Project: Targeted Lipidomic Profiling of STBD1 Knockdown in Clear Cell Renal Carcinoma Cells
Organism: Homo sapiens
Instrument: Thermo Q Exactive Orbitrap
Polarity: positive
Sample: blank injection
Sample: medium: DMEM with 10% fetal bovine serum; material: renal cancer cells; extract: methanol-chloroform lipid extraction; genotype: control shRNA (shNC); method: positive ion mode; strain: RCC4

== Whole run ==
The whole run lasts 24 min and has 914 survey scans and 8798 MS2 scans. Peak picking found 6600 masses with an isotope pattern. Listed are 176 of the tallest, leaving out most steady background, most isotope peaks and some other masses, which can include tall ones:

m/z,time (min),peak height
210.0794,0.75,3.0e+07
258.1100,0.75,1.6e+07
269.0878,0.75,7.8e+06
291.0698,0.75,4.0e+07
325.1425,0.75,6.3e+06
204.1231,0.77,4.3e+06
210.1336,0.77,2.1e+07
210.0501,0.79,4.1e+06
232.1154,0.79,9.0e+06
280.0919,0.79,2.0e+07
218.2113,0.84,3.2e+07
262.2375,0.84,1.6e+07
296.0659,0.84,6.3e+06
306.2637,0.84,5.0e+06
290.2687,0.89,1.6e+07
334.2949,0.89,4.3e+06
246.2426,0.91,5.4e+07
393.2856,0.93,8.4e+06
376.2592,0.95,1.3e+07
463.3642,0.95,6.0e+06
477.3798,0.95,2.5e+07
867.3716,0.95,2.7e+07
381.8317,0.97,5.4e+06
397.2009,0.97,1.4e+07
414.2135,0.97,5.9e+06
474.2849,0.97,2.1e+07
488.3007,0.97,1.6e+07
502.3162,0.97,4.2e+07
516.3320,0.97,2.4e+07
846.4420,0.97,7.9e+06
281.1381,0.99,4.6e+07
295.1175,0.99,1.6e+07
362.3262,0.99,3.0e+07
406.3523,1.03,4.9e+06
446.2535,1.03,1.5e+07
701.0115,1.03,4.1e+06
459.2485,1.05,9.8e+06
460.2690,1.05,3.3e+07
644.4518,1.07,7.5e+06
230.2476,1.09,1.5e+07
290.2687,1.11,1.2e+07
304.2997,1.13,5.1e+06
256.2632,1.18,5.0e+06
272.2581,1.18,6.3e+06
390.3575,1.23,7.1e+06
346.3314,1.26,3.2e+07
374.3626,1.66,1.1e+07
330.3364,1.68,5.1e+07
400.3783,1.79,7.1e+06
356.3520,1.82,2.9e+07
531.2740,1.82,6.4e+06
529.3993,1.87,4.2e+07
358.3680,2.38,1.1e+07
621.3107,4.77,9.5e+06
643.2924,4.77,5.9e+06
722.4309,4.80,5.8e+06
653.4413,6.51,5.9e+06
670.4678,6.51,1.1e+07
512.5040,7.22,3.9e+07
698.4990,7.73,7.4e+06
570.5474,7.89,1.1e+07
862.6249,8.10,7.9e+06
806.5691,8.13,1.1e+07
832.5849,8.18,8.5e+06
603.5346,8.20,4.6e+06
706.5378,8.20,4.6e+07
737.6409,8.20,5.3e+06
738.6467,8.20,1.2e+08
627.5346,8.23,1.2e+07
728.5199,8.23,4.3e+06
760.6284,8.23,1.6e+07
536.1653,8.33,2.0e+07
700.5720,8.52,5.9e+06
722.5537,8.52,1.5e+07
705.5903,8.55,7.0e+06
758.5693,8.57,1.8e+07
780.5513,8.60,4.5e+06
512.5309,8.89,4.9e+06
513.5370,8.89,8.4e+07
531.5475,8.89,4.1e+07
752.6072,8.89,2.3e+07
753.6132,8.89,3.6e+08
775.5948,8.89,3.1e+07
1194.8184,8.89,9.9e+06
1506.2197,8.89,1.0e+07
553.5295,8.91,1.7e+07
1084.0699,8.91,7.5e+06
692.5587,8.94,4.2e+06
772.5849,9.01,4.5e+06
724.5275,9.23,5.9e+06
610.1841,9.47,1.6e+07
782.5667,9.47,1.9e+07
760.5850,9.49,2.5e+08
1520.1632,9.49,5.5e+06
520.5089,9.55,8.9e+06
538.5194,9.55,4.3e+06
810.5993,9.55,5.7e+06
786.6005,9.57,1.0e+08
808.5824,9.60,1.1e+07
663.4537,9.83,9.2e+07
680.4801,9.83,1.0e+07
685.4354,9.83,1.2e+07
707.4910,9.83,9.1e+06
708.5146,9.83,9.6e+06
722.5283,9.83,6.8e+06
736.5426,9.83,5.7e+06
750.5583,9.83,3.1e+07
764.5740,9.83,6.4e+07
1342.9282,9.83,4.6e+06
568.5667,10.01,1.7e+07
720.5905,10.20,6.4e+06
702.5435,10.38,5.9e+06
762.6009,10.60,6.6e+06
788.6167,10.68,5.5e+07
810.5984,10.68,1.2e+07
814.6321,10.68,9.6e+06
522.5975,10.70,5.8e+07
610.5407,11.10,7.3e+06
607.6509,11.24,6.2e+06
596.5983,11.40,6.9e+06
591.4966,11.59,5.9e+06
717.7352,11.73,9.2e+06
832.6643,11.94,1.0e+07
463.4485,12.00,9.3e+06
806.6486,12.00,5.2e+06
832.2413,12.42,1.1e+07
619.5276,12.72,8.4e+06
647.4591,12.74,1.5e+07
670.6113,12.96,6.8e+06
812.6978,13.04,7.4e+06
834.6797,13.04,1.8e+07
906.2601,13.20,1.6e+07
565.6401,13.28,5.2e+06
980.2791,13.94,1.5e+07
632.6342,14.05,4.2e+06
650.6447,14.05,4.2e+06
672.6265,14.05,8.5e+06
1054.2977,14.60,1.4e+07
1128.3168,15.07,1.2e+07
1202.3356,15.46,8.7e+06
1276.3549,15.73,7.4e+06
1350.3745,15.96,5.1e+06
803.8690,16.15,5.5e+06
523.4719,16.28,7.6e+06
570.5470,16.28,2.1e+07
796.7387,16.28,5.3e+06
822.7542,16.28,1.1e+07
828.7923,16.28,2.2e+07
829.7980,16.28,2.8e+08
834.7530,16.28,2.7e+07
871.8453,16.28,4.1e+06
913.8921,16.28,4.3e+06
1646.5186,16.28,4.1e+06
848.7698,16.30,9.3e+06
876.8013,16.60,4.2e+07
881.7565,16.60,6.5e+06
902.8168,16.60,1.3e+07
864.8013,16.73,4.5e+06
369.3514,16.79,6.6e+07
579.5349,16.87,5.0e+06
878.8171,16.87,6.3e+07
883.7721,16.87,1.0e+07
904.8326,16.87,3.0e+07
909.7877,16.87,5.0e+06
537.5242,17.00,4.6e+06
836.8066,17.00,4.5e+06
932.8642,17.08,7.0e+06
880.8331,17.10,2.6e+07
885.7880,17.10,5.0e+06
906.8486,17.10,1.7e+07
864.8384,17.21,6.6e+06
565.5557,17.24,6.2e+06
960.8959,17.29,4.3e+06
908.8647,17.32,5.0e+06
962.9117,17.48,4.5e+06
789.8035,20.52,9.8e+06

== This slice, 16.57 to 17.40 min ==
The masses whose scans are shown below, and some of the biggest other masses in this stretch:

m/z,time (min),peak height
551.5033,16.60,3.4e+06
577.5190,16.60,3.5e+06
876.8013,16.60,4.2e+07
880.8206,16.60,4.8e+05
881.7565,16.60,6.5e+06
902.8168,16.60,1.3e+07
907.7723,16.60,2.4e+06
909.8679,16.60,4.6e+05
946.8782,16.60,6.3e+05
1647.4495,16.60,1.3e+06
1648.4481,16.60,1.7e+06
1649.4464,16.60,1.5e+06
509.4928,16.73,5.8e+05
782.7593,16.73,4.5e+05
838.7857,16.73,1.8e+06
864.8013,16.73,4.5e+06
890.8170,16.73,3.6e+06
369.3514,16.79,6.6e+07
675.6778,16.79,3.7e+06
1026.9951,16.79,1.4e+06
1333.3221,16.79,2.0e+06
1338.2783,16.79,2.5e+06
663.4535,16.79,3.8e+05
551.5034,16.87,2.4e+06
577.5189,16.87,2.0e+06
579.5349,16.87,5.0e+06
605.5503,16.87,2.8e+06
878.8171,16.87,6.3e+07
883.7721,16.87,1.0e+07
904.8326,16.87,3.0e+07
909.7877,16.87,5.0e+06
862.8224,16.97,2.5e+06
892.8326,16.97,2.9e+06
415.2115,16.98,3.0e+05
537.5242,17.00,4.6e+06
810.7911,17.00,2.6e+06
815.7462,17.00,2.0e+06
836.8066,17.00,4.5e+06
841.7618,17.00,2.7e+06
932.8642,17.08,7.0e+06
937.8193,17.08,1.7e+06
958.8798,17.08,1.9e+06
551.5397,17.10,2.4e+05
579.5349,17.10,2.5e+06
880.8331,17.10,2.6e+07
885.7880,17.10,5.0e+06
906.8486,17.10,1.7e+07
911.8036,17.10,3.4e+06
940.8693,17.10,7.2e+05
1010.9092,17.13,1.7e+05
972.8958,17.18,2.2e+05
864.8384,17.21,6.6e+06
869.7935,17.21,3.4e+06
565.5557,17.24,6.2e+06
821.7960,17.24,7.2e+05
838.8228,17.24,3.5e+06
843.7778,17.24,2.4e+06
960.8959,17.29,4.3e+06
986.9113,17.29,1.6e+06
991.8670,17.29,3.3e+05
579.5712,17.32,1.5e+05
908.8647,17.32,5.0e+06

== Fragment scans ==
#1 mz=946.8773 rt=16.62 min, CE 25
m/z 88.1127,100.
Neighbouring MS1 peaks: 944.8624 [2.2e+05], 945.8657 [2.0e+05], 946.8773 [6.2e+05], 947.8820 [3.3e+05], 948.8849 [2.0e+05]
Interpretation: Tentative composition C60H116NO6+. This scan alone may not settle the call. Estimated probability 0.70.

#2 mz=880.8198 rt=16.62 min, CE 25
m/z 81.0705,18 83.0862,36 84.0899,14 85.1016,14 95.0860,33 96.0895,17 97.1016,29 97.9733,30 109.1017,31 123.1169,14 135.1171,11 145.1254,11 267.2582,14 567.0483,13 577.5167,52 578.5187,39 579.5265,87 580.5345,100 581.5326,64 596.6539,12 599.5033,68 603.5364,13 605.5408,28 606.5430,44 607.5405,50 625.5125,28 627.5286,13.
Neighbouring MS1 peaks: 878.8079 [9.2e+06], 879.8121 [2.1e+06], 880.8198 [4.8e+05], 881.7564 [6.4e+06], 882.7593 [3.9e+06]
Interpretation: Small ions: 109.1017 C8H13+, 97.1016 C7H13+, 95.0860 C7H11+, 83.0862 C6H11+, 81.0705 C6H9+. Formula: undetermined. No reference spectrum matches.

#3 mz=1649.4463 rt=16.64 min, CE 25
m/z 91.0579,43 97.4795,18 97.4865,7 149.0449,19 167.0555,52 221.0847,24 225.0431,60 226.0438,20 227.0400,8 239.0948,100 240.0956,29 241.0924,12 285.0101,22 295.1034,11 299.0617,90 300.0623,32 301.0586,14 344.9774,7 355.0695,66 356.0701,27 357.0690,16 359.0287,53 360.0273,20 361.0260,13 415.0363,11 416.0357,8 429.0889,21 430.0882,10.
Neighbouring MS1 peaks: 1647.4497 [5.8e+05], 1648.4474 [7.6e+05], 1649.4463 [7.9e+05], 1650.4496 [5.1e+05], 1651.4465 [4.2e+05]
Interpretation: Reads as siloxane background ion. Estimated probability 0.95.

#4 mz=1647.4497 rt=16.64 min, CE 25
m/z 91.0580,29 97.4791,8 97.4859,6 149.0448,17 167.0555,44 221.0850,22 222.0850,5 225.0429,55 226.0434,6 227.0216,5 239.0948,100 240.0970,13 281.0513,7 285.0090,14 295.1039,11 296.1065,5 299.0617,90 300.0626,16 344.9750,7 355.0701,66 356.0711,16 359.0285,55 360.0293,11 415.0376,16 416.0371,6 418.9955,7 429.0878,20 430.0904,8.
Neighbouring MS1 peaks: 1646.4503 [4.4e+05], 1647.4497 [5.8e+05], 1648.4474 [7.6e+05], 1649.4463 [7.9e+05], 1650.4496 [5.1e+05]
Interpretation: Reads as siloxane background ion. Estimated probability 0.95.

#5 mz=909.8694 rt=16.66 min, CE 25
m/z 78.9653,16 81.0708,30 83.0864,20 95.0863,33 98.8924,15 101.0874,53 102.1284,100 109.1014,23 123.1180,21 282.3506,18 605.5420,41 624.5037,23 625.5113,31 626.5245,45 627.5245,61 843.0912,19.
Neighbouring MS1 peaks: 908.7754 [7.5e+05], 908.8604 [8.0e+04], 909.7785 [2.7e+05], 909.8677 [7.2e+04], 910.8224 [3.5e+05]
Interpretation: Tentative composition C57H114NO6+. The selected precursor is its M+1 isotope peak. The spectrum may be mixed.

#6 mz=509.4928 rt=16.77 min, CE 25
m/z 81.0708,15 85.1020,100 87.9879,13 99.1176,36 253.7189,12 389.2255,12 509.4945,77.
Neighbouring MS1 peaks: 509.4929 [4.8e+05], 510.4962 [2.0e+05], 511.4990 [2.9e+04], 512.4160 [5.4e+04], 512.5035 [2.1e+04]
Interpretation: Tentative composition C33H65O3+. Estimated probability 0.83. Class: Glycerolipids.

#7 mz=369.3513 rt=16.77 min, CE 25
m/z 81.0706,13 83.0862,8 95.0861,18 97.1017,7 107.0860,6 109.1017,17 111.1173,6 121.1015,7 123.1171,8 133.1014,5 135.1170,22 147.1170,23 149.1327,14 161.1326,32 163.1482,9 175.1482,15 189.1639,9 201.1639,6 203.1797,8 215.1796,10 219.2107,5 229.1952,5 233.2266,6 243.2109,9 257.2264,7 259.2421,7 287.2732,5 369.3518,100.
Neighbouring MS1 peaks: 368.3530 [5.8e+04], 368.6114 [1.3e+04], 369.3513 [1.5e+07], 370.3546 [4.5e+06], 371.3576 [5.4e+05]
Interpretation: [M+H-2H2O]+ of C27H48O2; a weak lead is 5-beta-cholestan-3-beta,6-beta-diol, CC(C)CCCC(C)C1CCC2C3CC(O)C4CC(O)CCC4(C)C3CCC12C or something close to it. Estimated probability 0.68. Class: Steroids and steroid derivatives.

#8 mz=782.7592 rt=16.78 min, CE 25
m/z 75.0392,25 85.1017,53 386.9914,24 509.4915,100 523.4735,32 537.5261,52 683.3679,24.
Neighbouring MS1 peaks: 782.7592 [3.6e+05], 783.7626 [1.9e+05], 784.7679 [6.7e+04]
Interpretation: Tentative composition C49H100NO5+. This scan alone may not settle the call.

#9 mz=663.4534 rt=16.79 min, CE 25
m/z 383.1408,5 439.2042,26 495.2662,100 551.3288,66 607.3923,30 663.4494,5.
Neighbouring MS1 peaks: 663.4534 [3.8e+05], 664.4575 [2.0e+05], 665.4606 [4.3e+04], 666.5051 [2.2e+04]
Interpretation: Neutral losses: C4H8 to 607.3923. Likely Tris(2,4-di-tert-butylphenyl)phosphate, CC(C)(C)c1ccc(OP(=O)(Oc2ccc(C(C)(C)C)cc2C(C)(C)C)Oc2ccc(C(C)(C)C)cc2C(C)(C)C)c(C(C)(C)C)c1 (C42H63O4P, [M+H]+).

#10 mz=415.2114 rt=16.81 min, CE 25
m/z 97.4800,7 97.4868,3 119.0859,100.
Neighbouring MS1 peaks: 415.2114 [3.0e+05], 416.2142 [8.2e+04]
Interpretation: Tentative composition C24H31O6+. This scan alone may not settle the call. Estimated probability 0.90.
Structure candidates for C24H32O7 [M+H-H2O]+, most likely first: Schizandrin, COc1cc2c(c(OC)c1OC)-c1c(cc(OC)c(OC)c1OC)CC(C)(O)C(C)C2, p=0.22 | something else, p=0.78

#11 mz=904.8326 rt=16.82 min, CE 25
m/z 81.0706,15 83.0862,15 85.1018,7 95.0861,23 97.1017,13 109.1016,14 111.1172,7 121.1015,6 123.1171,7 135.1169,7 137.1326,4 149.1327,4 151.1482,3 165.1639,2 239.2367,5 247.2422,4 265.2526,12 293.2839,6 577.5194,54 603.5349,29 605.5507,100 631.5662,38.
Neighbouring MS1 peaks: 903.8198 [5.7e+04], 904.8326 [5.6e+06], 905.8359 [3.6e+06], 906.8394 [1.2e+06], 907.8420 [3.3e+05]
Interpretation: Level 3: TG 54:2 | C57H106O6 | [M+NH4]+. Sum composition; the individual chains are not resolved.

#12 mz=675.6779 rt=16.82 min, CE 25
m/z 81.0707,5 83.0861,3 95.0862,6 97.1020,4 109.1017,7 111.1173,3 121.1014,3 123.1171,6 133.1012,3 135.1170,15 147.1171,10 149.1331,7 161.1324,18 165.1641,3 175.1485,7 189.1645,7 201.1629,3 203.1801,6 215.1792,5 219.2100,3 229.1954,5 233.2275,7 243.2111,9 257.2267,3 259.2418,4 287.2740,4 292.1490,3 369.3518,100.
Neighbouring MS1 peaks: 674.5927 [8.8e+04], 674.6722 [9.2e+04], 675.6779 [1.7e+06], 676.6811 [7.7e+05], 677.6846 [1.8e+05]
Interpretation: Small ions: 149.1331 C11H17+, 147.1171 C11H15+, 135.1170 C10H15+, 109.1017 C8H13+, 95.0862 C7H11+. Formula: undetermined. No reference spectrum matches.

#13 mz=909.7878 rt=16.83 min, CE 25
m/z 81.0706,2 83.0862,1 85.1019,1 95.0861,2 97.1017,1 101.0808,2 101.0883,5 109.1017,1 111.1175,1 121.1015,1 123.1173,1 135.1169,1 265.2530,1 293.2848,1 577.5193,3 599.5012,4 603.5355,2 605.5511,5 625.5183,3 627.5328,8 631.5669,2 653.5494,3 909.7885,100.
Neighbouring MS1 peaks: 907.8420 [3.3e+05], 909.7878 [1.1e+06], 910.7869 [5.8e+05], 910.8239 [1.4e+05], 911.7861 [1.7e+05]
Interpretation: Appears at about the same time as scan 11, and together they fit one molecule, C57H106O6, as [M+NH4]+ there and [M+Na]+ here. So this ion is probably C57H106NaO6+.

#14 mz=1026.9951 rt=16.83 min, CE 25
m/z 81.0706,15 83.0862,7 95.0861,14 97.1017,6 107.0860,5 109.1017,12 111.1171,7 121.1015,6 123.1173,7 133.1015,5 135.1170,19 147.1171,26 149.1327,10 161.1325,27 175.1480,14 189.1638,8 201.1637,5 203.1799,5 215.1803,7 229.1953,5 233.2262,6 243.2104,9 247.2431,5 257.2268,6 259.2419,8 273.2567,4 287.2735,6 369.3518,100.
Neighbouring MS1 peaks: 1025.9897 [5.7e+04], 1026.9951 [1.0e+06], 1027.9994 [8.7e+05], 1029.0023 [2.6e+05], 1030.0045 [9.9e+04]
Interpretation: Small ions: 147.1171 C11H15+, 135.1170 C10H15+, 109.1017 C8H13+, 95.0861 C7H11+, 81.0706 C6H9+. Formula: undetermined. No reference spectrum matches.

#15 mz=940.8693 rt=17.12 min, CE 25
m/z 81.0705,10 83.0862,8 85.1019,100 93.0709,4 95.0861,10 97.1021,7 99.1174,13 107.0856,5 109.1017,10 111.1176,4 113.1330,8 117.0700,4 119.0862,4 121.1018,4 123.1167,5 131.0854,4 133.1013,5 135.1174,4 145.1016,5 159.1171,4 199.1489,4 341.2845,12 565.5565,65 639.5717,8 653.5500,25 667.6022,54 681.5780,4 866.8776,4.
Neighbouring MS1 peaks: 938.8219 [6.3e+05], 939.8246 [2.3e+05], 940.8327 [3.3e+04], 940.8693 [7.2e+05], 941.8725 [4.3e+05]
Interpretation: C61H114NO5+; most likely C61H110O5 as [M+NH4]+. No structure assigned. Estimated probability 0.94. Class: Glycerolipids.

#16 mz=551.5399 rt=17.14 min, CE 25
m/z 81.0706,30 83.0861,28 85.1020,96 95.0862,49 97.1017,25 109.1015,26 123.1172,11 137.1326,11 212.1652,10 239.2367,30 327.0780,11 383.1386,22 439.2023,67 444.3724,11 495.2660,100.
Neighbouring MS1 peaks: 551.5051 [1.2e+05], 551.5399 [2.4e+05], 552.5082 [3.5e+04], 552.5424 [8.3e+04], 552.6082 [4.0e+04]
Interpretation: Composition C36H71O3+; not identified further. Estimated probability 0.97.

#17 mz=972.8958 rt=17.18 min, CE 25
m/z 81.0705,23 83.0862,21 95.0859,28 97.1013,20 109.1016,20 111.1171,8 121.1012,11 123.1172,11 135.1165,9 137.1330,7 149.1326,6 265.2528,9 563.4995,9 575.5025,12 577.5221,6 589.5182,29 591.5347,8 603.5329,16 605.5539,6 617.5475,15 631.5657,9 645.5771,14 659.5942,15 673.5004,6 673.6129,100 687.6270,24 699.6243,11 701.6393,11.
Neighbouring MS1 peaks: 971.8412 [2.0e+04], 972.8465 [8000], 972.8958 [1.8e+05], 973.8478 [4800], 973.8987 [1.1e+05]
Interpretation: Level 3: TG 59:3 | C62H114O6 | [M+NH4]+.

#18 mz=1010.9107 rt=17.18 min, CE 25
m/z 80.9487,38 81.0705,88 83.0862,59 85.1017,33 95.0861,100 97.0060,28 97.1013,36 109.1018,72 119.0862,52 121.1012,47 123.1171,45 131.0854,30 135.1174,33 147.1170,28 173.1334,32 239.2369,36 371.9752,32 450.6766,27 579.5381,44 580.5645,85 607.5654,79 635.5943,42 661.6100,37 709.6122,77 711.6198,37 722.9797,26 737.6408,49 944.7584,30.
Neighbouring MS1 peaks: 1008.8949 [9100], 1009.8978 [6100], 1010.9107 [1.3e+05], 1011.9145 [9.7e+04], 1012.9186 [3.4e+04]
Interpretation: Composition C65H120NO6+; not identified further. Estimated probability 0.95. Class: Glycerolipids.

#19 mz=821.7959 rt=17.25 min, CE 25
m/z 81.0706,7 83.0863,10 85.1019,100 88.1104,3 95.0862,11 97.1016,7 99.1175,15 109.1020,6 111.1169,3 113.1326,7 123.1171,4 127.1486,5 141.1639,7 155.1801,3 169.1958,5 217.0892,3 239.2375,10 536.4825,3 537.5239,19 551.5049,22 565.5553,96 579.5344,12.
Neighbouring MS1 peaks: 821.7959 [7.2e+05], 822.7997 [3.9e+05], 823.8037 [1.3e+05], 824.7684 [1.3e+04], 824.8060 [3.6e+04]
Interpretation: Tentative composition C53H105O5+.

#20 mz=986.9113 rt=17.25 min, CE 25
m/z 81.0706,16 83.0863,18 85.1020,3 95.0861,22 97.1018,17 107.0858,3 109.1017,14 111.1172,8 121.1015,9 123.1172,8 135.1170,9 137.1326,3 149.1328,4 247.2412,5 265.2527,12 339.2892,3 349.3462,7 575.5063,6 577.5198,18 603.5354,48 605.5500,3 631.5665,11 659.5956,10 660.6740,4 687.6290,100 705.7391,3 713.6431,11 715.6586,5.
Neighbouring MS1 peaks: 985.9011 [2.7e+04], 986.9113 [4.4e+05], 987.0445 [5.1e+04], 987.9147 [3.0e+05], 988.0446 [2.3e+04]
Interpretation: Level 3: TG 60:3 | C63H116O6 | [M+NH4]+.

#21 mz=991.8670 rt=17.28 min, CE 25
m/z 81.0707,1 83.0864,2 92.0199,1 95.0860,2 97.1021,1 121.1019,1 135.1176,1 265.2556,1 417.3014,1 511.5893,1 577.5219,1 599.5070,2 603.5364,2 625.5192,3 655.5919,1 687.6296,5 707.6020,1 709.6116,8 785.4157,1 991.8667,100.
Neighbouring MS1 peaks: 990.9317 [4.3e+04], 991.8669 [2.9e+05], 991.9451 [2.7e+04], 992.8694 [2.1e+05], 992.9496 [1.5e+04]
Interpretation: Appears at about the same time as scan 20, and together they fit one molecule, C63H116O6, as [M+NH4]+ there and [M+Na]+ here. That would make the ion C63H116NaO6+.

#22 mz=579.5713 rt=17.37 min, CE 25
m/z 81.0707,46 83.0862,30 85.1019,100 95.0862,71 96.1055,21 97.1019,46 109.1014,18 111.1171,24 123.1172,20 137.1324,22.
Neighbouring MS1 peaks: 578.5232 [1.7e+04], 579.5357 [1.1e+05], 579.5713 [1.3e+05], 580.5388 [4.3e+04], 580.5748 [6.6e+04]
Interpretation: Ion C38H75O3+; neutral C38H74O3, RDBE 2; structure open.

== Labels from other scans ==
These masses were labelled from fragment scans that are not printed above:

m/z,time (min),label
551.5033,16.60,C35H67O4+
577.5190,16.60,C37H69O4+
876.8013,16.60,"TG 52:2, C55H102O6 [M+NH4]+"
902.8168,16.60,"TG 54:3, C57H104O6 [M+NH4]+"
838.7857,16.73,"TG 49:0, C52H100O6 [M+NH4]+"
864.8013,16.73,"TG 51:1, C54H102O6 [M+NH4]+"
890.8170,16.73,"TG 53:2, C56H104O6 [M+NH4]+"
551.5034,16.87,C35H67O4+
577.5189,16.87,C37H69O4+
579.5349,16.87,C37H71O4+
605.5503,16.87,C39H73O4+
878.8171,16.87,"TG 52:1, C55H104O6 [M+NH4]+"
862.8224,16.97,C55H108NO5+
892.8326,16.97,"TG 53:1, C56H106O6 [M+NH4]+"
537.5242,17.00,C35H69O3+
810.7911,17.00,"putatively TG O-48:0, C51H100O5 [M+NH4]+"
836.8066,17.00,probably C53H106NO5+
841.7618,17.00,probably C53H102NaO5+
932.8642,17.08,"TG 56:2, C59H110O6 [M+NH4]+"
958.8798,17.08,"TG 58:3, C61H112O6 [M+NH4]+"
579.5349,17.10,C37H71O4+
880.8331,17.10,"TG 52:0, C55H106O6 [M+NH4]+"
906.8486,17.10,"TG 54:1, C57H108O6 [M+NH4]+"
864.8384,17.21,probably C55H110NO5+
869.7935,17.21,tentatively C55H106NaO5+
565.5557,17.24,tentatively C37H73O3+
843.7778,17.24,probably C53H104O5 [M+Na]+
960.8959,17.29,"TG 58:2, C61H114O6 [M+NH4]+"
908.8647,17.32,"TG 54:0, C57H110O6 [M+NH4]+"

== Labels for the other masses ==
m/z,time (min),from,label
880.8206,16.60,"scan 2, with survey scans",probably an isotope peak of 876.8013
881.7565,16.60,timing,probably [M+Na]+ of the molecule that gives 876.8013 (TG 52:2)
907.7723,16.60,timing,probably [M+Na]+ of the molecule that gives 902.8168 (TG 54:3)
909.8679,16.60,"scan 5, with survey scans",probably an isotope peak of 908.8629
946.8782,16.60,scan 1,tentatively C60H116NO6+
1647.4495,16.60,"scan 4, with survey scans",probably an isotope peak of 1646.4507
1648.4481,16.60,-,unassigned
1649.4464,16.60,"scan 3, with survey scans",probably an isotope peak of 1648.4481
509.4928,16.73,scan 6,tentatively C33H65O3+
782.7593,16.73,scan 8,tentatively C49H100NO5+
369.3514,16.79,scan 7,"tentatively 5-beta-cholestan-3-beta,6-beta-diol or an isomer, C27H48O2 [M+H-2H2O]+"
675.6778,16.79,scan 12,unassigned
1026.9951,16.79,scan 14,unassigned
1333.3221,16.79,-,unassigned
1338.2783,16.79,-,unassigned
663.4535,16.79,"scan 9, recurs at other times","likely Tris(2,4-di-tert-butylphenyl)phosphate, C42H63O4P [M+H]+, usually a lab contaminant (perhaps background, or a peak's tail)"
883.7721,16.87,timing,probably [M+Na]+ of the molecule that gives 878.8171 (TG 52:1)
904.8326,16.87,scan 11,"TG 54:2, C57H106O6 [M+NH4]+"
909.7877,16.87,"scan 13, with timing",probably [M+Na]+ of the molecule that gives 904.8326 (TG 54:2)
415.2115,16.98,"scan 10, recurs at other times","tentatively C24H31O6+ (perhaps background, or a peak's tail)"
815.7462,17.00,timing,probably [M+Na]+ of the molecule that gives 810.7911 (putatively TG O-48:0)
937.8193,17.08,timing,probably [M+Na]+ of the molecule that gives 932.8642 (TG 56:2)
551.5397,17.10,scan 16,C36H71O3+
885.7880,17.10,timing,probably [M+Na]+ of the molecule that gives 880.8331 (TG 52:0)
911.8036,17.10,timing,probably [M+Na]+ of the molecule that gives 906.8486 (TG 54:1)
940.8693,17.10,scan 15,probably C61H110O5 [M+NH4]+
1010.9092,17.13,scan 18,C65H120NO6+
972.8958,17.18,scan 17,"TG 59:3, C62H114O6 [M+NH4]+"
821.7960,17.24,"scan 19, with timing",probably [M+H]+ of the molecule that gives 843.7778 (C53H104O5)
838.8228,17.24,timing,probably [M+NH4]+ of the molecule that gives 843.7778 (C53H104O5)
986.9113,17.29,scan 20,"TG 60:3, C63H116O6 [M+NH4]+"
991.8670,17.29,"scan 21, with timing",probably [M+Na]+ of the molecule that gives 986.9113 (TG 60:3)
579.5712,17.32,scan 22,C38H75O3+

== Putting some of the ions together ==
- At 16.60 min, 2 masses probably come from one molecule, TG 52:2 (C55H102O6): 876.8013 [M+NH4]+ and 881.7565 [M+Na]+.
- At 16.60 min, 2 masses probably come from one molecule, TG 54:3 (C57H104O6): 902.8168 [M+NH4]+ and 907.7723 [M+Na]+.
- At 16.87 min, 2 masses probably come from one molecule, TG 54:2 (C57H106O6): 904.8326 [M+NH4]+ and 909.7877 [M+Na]+.
- At 16.87 min, 2 masses probably come from one molecule, TG 52:1 (C55H104O6): 878.8171 [M+NH4]+ and 883.7721 [M+Na]+.
- At 17.00 min, 2 masses probably come from one molecule, putatively TG O-48:0 (C51H100O5): 810.7911 [M+NH4]+ and 815.7462 [M+Na]+.
- At 17.08 min, 2 masses probably come from one molecule, TG 56:2 (C59H110O6): 932.8642 [M+NH4]+ and 937.8193 [M+Na]+.
- At 17.10 min, 2 masses probably come from one molecule, TG 52:0 (C55H106O6): 880.8331 [M+NH4]+ and 885.7880 [M+Na]+.
- At 17.10 min, 2 masses probably come from one molecule, TG 54:1 (C57H108O6): 906.8486 [M+NH4]+ and 911.8036 [M+Na]+.
- At 17.24 min, 3 masses probably come from one molecule, C53H104O5: 843.7778 [M+Na]+, 821.7960 [M+H]+ and 838.8228 [M+NH4]+.
- At 17.29 min, 2 masses probably come from one molecule, TG 60:3 (C63H116O6): 986.9113 [M+NH4]+ and 991.8670 [M+Na]+.